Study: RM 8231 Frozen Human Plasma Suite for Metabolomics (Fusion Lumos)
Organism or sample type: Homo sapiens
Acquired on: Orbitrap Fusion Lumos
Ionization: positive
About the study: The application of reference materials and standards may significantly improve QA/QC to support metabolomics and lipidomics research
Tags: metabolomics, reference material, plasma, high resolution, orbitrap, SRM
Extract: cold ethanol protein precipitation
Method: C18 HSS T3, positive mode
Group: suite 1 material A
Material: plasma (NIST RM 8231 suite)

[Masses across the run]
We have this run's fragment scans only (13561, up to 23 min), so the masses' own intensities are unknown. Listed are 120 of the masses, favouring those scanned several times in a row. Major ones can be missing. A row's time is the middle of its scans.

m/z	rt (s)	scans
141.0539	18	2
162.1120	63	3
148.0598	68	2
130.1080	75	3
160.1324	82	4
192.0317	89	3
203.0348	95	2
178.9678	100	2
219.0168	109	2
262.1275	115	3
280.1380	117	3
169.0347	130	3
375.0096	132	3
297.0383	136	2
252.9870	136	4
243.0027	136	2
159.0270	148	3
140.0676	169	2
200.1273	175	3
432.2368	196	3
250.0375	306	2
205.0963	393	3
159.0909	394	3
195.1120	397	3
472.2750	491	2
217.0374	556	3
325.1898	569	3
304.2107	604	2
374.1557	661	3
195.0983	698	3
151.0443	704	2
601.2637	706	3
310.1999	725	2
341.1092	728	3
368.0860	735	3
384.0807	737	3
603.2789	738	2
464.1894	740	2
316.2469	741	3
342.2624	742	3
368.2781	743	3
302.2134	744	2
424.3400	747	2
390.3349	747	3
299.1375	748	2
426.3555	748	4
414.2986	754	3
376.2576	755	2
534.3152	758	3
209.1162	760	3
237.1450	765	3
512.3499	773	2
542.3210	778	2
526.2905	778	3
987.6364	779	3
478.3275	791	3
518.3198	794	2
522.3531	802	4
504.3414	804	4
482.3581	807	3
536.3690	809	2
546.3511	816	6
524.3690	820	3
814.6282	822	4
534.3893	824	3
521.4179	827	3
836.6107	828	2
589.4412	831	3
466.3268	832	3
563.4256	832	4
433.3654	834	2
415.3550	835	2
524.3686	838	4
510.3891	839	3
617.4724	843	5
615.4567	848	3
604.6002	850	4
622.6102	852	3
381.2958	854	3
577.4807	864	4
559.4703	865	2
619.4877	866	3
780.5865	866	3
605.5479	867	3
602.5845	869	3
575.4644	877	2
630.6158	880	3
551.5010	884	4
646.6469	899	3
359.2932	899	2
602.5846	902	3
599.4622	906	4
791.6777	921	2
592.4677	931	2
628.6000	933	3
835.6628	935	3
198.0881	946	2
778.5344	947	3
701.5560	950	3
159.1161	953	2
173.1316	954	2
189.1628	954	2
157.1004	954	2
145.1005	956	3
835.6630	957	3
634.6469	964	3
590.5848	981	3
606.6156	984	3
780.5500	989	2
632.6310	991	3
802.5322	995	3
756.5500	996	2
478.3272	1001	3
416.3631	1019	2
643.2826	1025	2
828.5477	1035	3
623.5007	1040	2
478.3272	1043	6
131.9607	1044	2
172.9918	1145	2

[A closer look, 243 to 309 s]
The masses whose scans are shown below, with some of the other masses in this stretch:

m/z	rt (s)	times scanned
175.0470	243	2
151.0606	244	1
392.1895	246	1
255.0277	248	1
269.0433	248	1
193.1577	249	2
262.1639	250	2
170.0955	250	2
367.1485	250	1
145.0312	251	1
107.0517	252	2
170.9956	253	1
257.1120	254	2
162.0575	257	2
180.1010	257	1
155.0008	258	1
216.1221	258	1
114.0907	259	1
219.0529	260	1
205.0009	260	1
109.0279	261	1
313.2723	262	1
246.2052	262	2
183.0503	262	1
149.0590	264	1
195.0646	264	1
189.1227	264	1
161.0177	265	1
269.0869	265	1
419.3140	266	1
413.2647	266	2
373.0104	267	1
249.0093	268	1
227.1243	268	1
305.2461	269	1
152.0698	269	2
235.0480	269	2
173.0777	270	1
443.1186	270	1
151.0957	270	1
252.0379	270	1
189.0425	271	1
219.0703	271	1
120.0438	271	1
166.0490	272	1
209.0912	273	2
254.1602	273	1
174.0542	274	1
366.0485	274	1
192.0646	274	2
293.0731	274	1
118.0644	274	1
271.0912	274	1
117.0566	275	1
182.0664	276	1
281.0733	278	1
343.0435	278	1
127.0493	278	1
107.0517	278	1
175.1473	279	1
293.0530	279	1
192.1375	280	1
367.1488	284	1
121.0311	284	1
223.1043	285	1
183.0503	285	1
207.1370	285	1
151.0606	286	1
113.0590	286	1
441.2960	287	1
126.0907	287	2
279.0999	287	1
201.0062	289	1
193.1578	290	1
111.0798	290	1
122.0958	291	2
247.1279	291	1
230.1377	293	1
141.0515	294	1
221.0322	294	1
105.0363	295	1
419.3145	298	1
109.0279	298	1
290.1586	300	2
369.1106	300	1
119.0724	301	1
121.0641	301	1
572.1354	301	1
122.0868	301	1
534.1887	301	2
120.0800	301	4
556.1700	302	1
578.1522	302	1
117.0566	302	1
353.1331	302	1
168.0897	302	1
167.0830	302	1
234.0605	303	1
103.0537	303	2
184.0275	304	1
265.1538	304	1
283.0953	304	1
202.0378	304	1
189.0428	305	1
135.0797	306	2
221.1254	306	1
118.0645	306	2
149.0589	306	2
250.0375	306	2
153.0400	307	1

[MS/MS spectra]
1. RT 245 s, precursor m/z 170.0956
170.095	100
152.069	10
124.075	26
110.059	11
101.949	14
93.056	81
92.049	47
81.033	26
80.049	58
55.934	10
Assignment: Precursor loses C6H6 to 92.049. Composition C12H12N+; not identified further. A better scan would help confirm this. Confidence 0.98.

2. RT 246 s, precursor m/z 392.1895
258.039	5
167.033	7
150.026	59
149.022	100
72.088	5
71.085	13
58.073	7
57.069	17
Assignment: By mass alone: 71.085 C5H11+, 57.069 C4H9+.

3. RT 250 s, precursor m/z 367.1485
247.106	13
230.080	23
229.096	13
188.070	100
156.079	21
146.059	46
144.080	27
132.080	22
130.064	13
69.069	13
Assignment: [M+H]+ of C17H22N2O7; best candidate, uncertain: Tryptophan 2-C-mannoside, NC(Cc1c(C2OC(CO)C(O)C(O)C2O)[nH]c2ccccc12)C(=O)O. Confidence 0.51.
Chance of each structure for C17H22N2O7 [M+H]+:
Tryptophan 2-C-mannoside, NC(Cc1c(C2OC(CO)C(O)C(O)C2O)[nH]c2ccccc12)C(=O)O 51%
1-beta-D-Glucopyranosyl-L-tryptophan, NC(Cc1cn(C2OC(CO)C(O)C(O)C2O)c2ccccc12)C(=O)O 17%
none of these 32%

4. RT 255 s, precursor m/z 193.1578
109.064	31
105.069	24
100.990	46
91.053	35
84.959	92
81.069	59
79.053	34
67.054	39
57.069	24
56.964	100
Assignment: Composition C13H21O+; not identified further. Confidence 1.00.

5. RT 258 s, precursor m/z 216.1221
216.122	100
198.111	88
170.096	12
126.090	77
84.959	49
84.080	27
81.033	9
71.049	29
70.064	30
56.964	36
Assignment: Precursor loses H2O to 198.111, C5H8O4 to 84.080, C6H10O4 to 70.064. Ion C10H18NO4+, likely [M+H]+ of C10H17NO4; structure open. Confidence 0.74.

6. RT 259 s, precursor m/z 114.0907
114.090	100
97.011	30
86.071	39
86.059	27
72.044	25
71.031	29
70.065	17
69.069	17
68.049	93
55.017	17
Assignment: Precursor loses C2H4 to 86.059, C3H6 to 72.044, C2H6O to 68.049, C3H9N to 55.017. Ion C6H12NO+, likely [M+H]+ of C6H11NO; structure open. Confidence 0.72.
Chance of each structure for C6H11NO [M+H]+:
Caprolactam, OC1=NCCCCC1 33%
2-imino-4-methylpentanal, CC(C)CC(=N)C=O 5%
2-iminohexanal, CCCCC(=N)C=O 5%
none of these 57%

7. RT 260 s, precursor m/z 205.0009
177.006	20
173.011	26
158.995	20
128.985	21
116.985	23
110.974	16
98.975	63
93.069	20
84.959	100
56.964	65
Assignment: Probably not a sample metabolite as such: calcium adduct ion, CaC5H9O6+. Confidence 0.69.

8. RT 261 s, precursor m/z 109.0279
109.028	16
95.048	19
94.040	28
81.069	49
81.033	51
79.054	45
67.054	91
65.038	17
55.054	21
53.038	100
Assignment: Precursor loses CO to 81.033, CO2 to 65.038. Ion formula probably C6H5O2+.

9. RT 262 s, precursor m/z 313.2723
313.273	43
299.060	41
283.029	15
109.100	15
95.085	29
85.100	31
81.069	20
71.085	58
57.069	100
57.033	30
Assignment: Tentatively the lipid MG 16:0 (C19H38O4, [M+H-H2O]+). Confidence 0.63.

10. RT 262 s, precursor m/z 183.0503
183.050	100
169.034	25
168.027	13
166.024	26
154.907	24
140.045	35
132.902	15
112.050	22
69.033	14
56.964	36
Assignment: Precursor loses NH3 to 166.024, HNCO to 140.045. Ion C6H7N4O3+, likely [M+H]+ of C6H6N4O3; structure open. Confidence 0.98.
Chance of each structure for C6H6N4O3 [M+H]+:
7-Methyluric acid, Cn1c(=O)[nH]c2[nH]c(=O)[nH]c(=O)c21 45%
8-methoxy-3,7-dihydropurine-2,6-dione, COc1nc2[nH]c(=O)[nH]c(=O)c2[nH]1 11%
7-methoxy-3H-purine-2,6-dione, COn1cnc2[nH]c(=O)[nH]c(=O)c21 4%
2-methoxy-7,9-dihydro-1H-purine-6,8-dione, COc1nc2[nH]c(=O)[nH]c2c(=O)[nH]1 4%
COc1[nH]c(=O)nc2[nH]c(=O)[nH]c12 (in silico) 3%
none of these 33%

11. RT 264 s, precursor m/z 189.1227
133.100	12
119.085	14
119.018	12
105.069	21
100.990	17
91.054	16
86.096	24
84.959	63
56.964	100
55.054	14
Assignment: Ion C8H17N2O3+, likely [M+H]+ of C8H16N2O3; structure open. Some main peaks are unassigned, so the spectrum may be mixed.

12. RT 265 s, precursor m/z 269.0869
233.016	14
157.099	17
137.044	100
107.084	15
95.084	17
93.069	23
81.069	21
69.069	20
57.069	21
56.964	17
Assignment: Precursor loses C5H8O4 to 137.044. [M+H]+ of C10H12N4O5; best candidate, uncertain: Inosine, O=c1nc[nH]c2c1ncn2C1OC(CO)C(O)C1O. A better scan would help confirm this. Confidence 0.67.
Chance of each structure for C10H12N4O5 [M+H]+:
Inosine, O=c1nc[nH]c2c1ncn2C1OC(CO)C(O)C1O 67%
Allopurinol riboside, OCC1OC(n2ncc3c(O)ncnc32)C(O)C1O 5%
none of these 28%

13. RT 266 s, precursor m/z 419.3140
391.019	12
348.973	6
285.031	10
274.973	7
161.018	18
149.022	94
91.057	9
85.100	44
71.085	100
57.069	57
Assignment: By mass alone: 85.100 C6H13+, 71.085 C5H11+, 57.069 C4H9+. Ranked ion formulas (unconfirmed): C26H43O4+, score 0.68. The first would be C26H42O4 as [M+H]+.

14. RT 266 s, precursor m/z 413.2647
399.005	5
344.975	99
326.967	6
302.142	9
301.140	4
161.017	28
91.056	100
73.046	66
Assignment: Composition C24H38NaO4+; not identified further. A better scan would help confirm this. Some main peaks are unassigned, so the spectrum may be mixed.

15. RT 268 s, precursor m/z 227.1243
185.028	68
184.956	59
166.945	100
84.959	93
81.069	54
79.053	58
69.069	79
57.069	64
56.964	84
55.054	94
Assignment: Ion C10H20NaO4+, likely [M+Na]+ of C10H20O4; structure open.

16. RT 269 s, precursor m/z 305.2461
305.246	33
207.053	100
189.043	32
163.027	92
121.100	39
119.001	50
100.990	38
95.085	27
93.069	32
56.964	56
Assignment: Composition C20H33O2+; not identified further. Some main peaks are unassigned, so the spectrum may be mixed.

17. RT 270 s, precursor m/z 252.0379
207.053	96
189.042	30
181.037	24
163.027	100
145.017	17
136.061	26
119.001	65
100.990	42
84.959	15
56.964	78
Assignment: Probably not a sample metabolite as such: calcium adduct ion, CaC6H14NO7+. Confidence 0.68.

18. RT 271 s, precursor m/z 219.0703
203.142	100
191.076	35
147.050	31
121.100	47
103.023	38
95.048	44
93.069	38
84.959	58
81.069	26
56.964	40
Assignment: Precursor loses CO to 191.076.

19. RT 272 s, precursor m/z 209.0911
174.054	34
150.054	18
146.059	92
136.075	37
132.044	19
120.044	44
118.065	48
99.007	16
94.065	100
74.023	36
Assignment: [M+H]+ of Kynurenine (C10H12N2O3); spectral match. O=C(O)C(N)CC(=O)c1ccccc1N Stereochemistry is not determined. Belongs to Organooxygen compounds.

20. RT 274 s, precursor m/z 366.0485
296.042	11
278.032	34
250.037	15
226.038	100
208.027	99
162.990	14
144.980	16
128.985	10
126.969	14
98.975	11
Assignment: Unknown.

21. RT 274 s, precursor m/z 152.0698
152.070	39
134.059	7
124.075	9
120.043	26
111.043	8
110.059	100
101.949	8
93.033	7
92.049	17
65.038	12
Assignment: Ion C8H10NO2+, likely [M+H]+ of C8H9NO2; structure open. Confidence 0.72.

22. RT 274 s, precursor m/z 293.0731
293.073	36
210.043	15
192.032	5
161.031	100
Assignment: Precursor loses C5H8O4 to 161.031. Ion C11H14N2NaO6+, likely [M+Na]+ of C11H14N2O6; structure open. Confidence 0.86.

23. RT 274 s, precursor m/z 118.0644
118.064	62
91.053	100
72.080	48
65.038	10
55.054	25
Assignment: Precursor loses HCN to 91.053. Ion formula probably C8H8N+. Confidence 0.68.

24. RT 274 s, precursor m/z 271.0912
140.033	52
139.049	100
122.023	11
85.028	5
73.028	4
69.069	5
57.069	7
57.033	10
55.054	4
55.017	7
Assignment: Appears at about the same time as scan 22, and together they fit one molecule, C11H14N2O6, as [M+Na]+ there and [M+H]+ here. The ion is then C11H15N2O6+.
Chance of each structure for C11H14N2O6 [M+H]+:
1 Beta-ribofuranosylpyridin-4-one 3-carboxamide, NC(=O)c1cn(C2OC(CO)C(O)C2O)ccc1=O 9%
NC(=O)c1cccn(C2OC(CO)C(O)C2O)c1=O 6%
none of these 85%

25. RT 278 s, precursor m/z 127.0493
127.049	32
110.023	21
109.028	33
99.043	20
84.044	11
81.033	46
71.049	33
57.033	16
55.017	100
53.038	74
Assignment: Composition C5H7N2O2+; not identified further. Confidence 0.99. Class: Diazines.

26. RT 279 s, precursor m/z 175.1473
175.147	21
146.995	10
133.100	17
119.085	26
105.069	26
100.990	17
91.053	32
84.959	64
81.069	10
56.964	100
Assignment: Precursor loses C3H6 to 133.100, C4H8 to 119.085. Composition C13H19+; not identified further. Some main peaks are unassigned, so the spectrum may be mixed.

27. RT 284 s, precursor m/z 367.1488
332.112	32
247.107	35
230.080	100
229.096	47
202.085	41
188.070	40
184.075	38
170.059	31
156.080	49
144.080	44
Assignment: Level 3: C17H22N2O7 | [M+H]+ | 1-beta-D-Glucopyranosyl-L-tryptophan or isomer | NC(Cc1cn(C2OC(CO)C(O)C(O)C2O)c2ccccc12)C(=O)O. Class: Nucleoside and nucleotide analogues.

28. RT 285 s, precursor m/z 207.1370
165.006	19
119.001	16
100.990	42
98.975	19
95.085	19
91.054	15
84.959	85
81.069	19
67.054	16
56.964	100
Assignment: Ion formula probably C13H19O2+. Some main peaks are unassigned, so the spectrum may be mixed.

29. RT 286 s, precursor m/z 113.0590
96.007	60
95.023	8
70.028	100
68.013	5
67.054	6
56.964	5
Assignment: Ion C6H9O2+, likely [M+H]+ of C6H8O2; structure open. Some main peaks are unassigned, so the spectrum may be mixed.

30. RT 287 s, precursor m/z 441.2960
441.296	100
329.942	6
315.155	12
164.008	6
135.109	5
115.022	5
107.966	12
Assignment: Ion C26H42NaO4+, likely [M+Na]+ of C26H42O4; structure open.

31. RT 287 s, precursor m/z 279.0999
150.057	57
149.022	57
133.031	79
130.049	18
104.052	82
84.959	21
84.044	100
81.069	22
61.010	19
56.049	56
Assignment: Formula C10H18N2O5S, ion [M+H]+. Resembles gamma-Glutamylmethionine (CSCCC(N=C(O)CCC(N)C(=O)O)C(=O)O) but not peak for peak; possibly an isomer. Compound class: Organic acids and derivatives / Carboxylic acids and derivatives.

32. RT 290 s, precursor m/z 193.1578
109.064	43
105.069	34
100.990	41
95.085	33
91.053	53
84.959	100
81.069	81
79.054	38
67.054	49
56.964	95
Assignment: Composition C13H21O+; not identified further. Confidence 1.00.

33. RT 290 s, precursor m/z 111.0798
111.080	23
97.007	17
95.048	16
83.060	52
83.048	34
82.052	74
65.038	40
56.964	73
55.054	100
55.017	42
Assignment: Precursor loses C2H4 to 83.048, C2H6O to 65.038, C4H8 to 55.017. Ion C7H11O+, likely [M+H]+ of C7H10O; structure open. Confidence 0.84.

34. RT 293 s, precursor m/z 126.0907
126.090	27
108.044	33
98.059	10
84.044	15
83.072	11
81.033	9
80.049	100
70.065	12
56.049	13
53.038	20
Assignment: Composition C7H12NO+; not identified further. Confidence 0.99.

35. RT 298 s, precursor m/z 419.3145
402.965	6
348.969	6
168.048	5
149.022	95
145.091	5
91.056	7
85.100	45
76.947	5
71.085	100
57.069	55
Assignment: By mass alone: 85.100 C6H13+, 71.085 C5H11+, 57.069 C4H9+. Ranked ion formulas (unconfirmed): C26H43O4+, score 0.75. The first would be C26H42O4 as [M+H]+.

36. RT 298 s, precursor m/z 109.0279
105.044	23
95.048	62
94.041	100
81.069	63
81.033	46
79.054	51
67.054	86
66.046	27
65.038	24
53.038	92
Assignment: Precursor loses CO to 81.033, CO2 to 65.038. Ion formula probably C6H5O2+. Some main peaks are unassigned, so the spectrum may be mixed.

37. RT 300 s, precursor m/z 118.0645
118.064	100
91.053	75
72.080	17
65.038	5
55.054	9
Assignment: Composition C8H8N+; not identified further. Confidence 1.00.

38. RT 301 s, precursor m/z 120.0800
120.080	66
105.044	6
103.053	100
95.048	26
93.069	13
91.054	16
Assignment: Composition C8H10N+; not identified further. May be an in-source fragment. Confidence 1.00.

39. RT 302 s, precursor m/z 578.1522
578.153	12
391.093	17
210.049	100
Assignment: Unassigned.

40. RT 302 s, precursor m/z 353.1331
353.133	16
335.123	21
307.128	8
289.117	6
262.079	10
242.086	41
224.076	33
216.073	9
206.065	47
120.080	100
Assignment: Ion formula probably C16H21N2O7+. This spectrum alone may not be enough to confirm it. Confidence 0.62.

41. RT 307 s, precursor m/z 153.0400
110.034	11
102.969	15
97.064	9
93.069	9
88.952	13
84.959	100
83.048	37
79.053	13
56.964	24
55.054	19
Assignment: Precursor loses HNCO to 110.034. Ion formula probably C5H5N4O2+. This spectrum alone may not be enough to confirm it. Some main peaks are unassigned, so the spectrum may be mixed.

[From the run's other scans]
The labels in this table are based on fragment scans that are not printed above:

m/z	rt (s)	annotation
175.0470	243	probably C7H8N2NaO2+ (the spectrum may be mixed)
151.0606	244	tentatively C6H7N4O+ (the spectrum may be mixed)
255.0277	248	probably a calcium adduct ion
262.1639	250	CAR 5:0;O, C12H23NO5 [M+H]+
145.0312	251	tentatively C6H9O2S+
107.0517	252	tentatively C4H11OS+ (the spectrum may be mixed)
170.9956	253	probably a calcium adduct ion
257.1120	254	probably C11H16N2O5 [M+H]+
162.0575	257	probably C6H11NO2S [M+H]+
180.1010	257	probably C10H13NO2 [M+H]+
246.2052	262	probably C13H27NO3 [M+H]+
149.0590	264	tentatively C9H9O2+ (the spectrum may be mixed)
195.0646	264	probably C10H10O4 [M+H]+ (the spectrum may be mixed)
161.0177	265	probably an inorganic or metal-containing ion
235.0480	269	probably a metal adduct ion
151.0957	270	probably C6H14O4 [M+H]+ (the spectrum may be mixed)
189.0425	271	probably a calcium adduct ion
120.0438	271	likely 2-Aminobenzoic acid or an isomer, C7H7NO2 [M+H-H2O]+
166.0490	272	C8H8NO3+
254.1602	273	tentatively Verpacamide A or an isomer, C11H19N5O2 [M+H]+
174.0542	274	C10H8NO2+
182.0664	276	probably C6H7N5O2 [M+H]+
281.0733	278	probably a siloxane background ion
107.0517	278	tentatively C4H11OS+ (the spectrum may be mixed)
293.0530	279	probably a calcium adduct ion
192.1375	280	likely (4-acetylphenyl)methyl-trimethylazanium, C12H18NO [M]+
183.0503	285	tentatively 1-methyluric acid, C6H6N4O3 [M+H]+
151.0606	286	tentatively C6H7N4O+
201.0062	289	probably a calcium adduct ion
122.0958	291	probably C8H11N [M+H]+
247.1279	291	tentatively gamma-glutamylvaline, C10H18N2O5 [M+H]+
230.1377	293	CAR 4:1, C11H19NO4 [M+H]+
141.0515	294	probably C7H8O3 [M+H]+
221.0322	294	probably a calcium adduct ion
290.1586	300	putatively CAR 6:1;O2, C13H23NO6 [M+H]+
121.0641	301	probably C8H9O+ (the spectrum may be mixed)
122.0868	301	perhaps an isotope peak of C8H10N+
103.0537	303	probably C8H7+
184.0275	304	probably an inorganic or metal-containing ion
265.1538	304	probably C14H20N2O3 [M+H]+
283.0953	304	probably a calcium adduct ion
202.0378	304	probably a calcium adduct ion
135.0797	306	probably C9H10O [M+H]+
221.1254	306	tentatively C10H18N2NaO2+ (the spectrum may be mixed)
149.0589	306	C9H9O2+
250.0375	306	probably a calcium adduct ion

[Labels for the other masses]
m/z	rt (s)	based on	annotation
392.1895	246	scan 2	no label
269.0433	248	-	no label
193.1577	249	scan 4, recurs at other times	C13H21O+ (perhaps background, or a peak's tail)
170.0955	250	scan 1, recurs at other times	probably C12H12N+ (perhaps background, or a peak's tail)
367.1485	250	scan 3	tentatively Tryptophan 2-C-mannoside, C17H22N2O7 [M+H]+
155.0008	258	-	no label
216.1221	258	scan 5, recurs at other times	probably C10H17NO4 [M+H]+ (perhaps background, or a peak's tail)
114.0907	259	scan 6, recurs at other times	probably C6H11NO [M+H]+ (perhaps background, or a peak's tail)
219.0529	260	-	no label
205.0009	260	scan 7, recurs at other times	probably a calcium adduct ion (perhaps background, or a peak's tail)
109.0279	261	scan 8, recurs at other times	tentatively C6H5O2+ (perhaps background, or a peak's tail)
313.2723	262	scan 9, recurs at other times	tentatively MG 16:0, C19H38O4 [M+H-H2O]+ (perhaps background, or a peak's tail)
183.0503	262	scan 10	probably C6H6N4O3 [M+H]+
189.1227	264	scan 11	probably C8H16N2O3 [M+H]+ (the spectrum may be mixed)
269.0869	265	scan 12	tentatively Inosine, C10H12N4O5 [M+H]+
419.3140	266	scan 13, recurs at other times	no label (perhaps background, or a peak's tail)
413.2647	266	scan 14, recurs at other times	probably C24H38NaO4+ (the spectrum may be mixed) (perhaps background, or a peak's tail)
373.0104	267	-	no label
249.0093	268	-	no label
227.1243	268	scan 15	probably C10H20O4 [M+Na]+
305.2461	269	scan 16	probably C20H33O2+ (the spectrum may be mixed)
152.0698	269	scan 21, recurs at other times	probably C8H9NO2 [M+H]+ (perhaps background, or a peak's tail)
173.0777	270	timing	probably [M+Na]+ of the molecule that gives 151.0957 (C6H14O4)
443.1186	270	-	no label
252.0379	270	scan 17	probably a calcium adduct ion
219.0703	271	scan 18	no label
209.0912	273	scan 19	putatively Kynurenine, C10H12N2O3 [M+H]+
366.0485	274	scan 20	no label
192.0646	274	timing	probably [M+H-NH3]+ of the molecule that gives 209.0912 (putatively Kynurenine)
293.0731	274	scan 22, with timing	probably [M+Na]+ of the molecule that gives 271.0912 (C11H14N2O6)
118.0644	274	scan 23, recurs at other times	tentatively C8H8N+ (perhaps background, or a peak's tail)
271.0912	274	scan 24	probably C11H14N2O6 [M+H]+
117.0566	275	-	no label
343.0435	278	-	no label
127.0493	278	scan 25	C5H7N2O2+
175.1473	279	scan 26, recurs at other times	probably C13H19+ (the spectrum may be mixed) (perhaps background, or a peak's tail)
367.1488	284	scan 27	tentatively 1-beta-D-Glucopyranosyl-L-tryptophan or an isomer, C17H22N2O7 [M+H]+
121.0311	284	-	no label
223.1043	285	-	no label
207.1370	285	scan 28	tentatively C13H19O2+ (the spectrum may be mixed)
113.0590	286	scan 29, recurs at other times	probably C6H8O2 [M+H]+ (the spectrum may be mixed) (perhaps background, or a peak's tail)
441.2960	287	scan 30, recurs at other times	probably C26H42O4 [M+Na]+ (perhaps background, or a peak's tail)
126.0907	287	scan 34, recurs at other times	C7H12NO+ (perhaps background, or a peak's tail)
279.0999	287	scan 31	tentatively gamma-Glutamylmethionine or an isomer, C10H18N2O5S [M+H]+
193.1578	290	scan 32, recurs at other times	C13H21O+ (perhaps background, or a peak's tail)
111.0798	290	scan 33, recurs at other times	probably C7H10O [M+H]+ (perhaps background, or a peak's tail)
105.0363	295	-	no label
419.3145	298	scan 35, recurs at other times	no label (perhaps background, or a peak's tail)
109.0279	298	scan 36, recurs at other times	tentatively C6H5O2+ (the spectrum may be mixed) (perhaps background, or a peak's tail)
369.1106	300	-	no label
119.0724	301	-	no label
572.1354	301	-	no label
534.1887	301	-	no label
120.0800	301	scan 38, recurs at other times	C8H10N+ (perhaps background, or a peak's tail)
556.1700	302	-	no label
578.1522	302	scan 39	no label
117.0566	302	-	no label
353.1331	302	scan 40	tentatively C16H21N2O7+
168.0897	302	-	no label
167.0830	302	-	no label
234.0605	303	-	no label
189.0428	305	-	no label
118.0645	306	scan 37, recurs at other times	C8H8N+ (perhaps background, or a peak's tail)
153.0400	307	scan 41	tentatively C5H5N4O2+ (the spectrum may be mixed)

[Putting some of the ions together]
- At 270 s, 2 masses probably come from one molecule, C6H14O4: 151.0957 [M+H]+ and 173.0777 [M+Na]+.
- At 273 s, 2 masses probably come from one molecule, putatively Kynurenine (C10H12N2O3): 209.0912 [M+H]+ and 192.0646 [M+H-NH3]+.
- At 274 s, 2 masses probably come from one molecule, C11H14N2O6: 271.0912 [M+H]+ and 293.0731 [M+Na]+.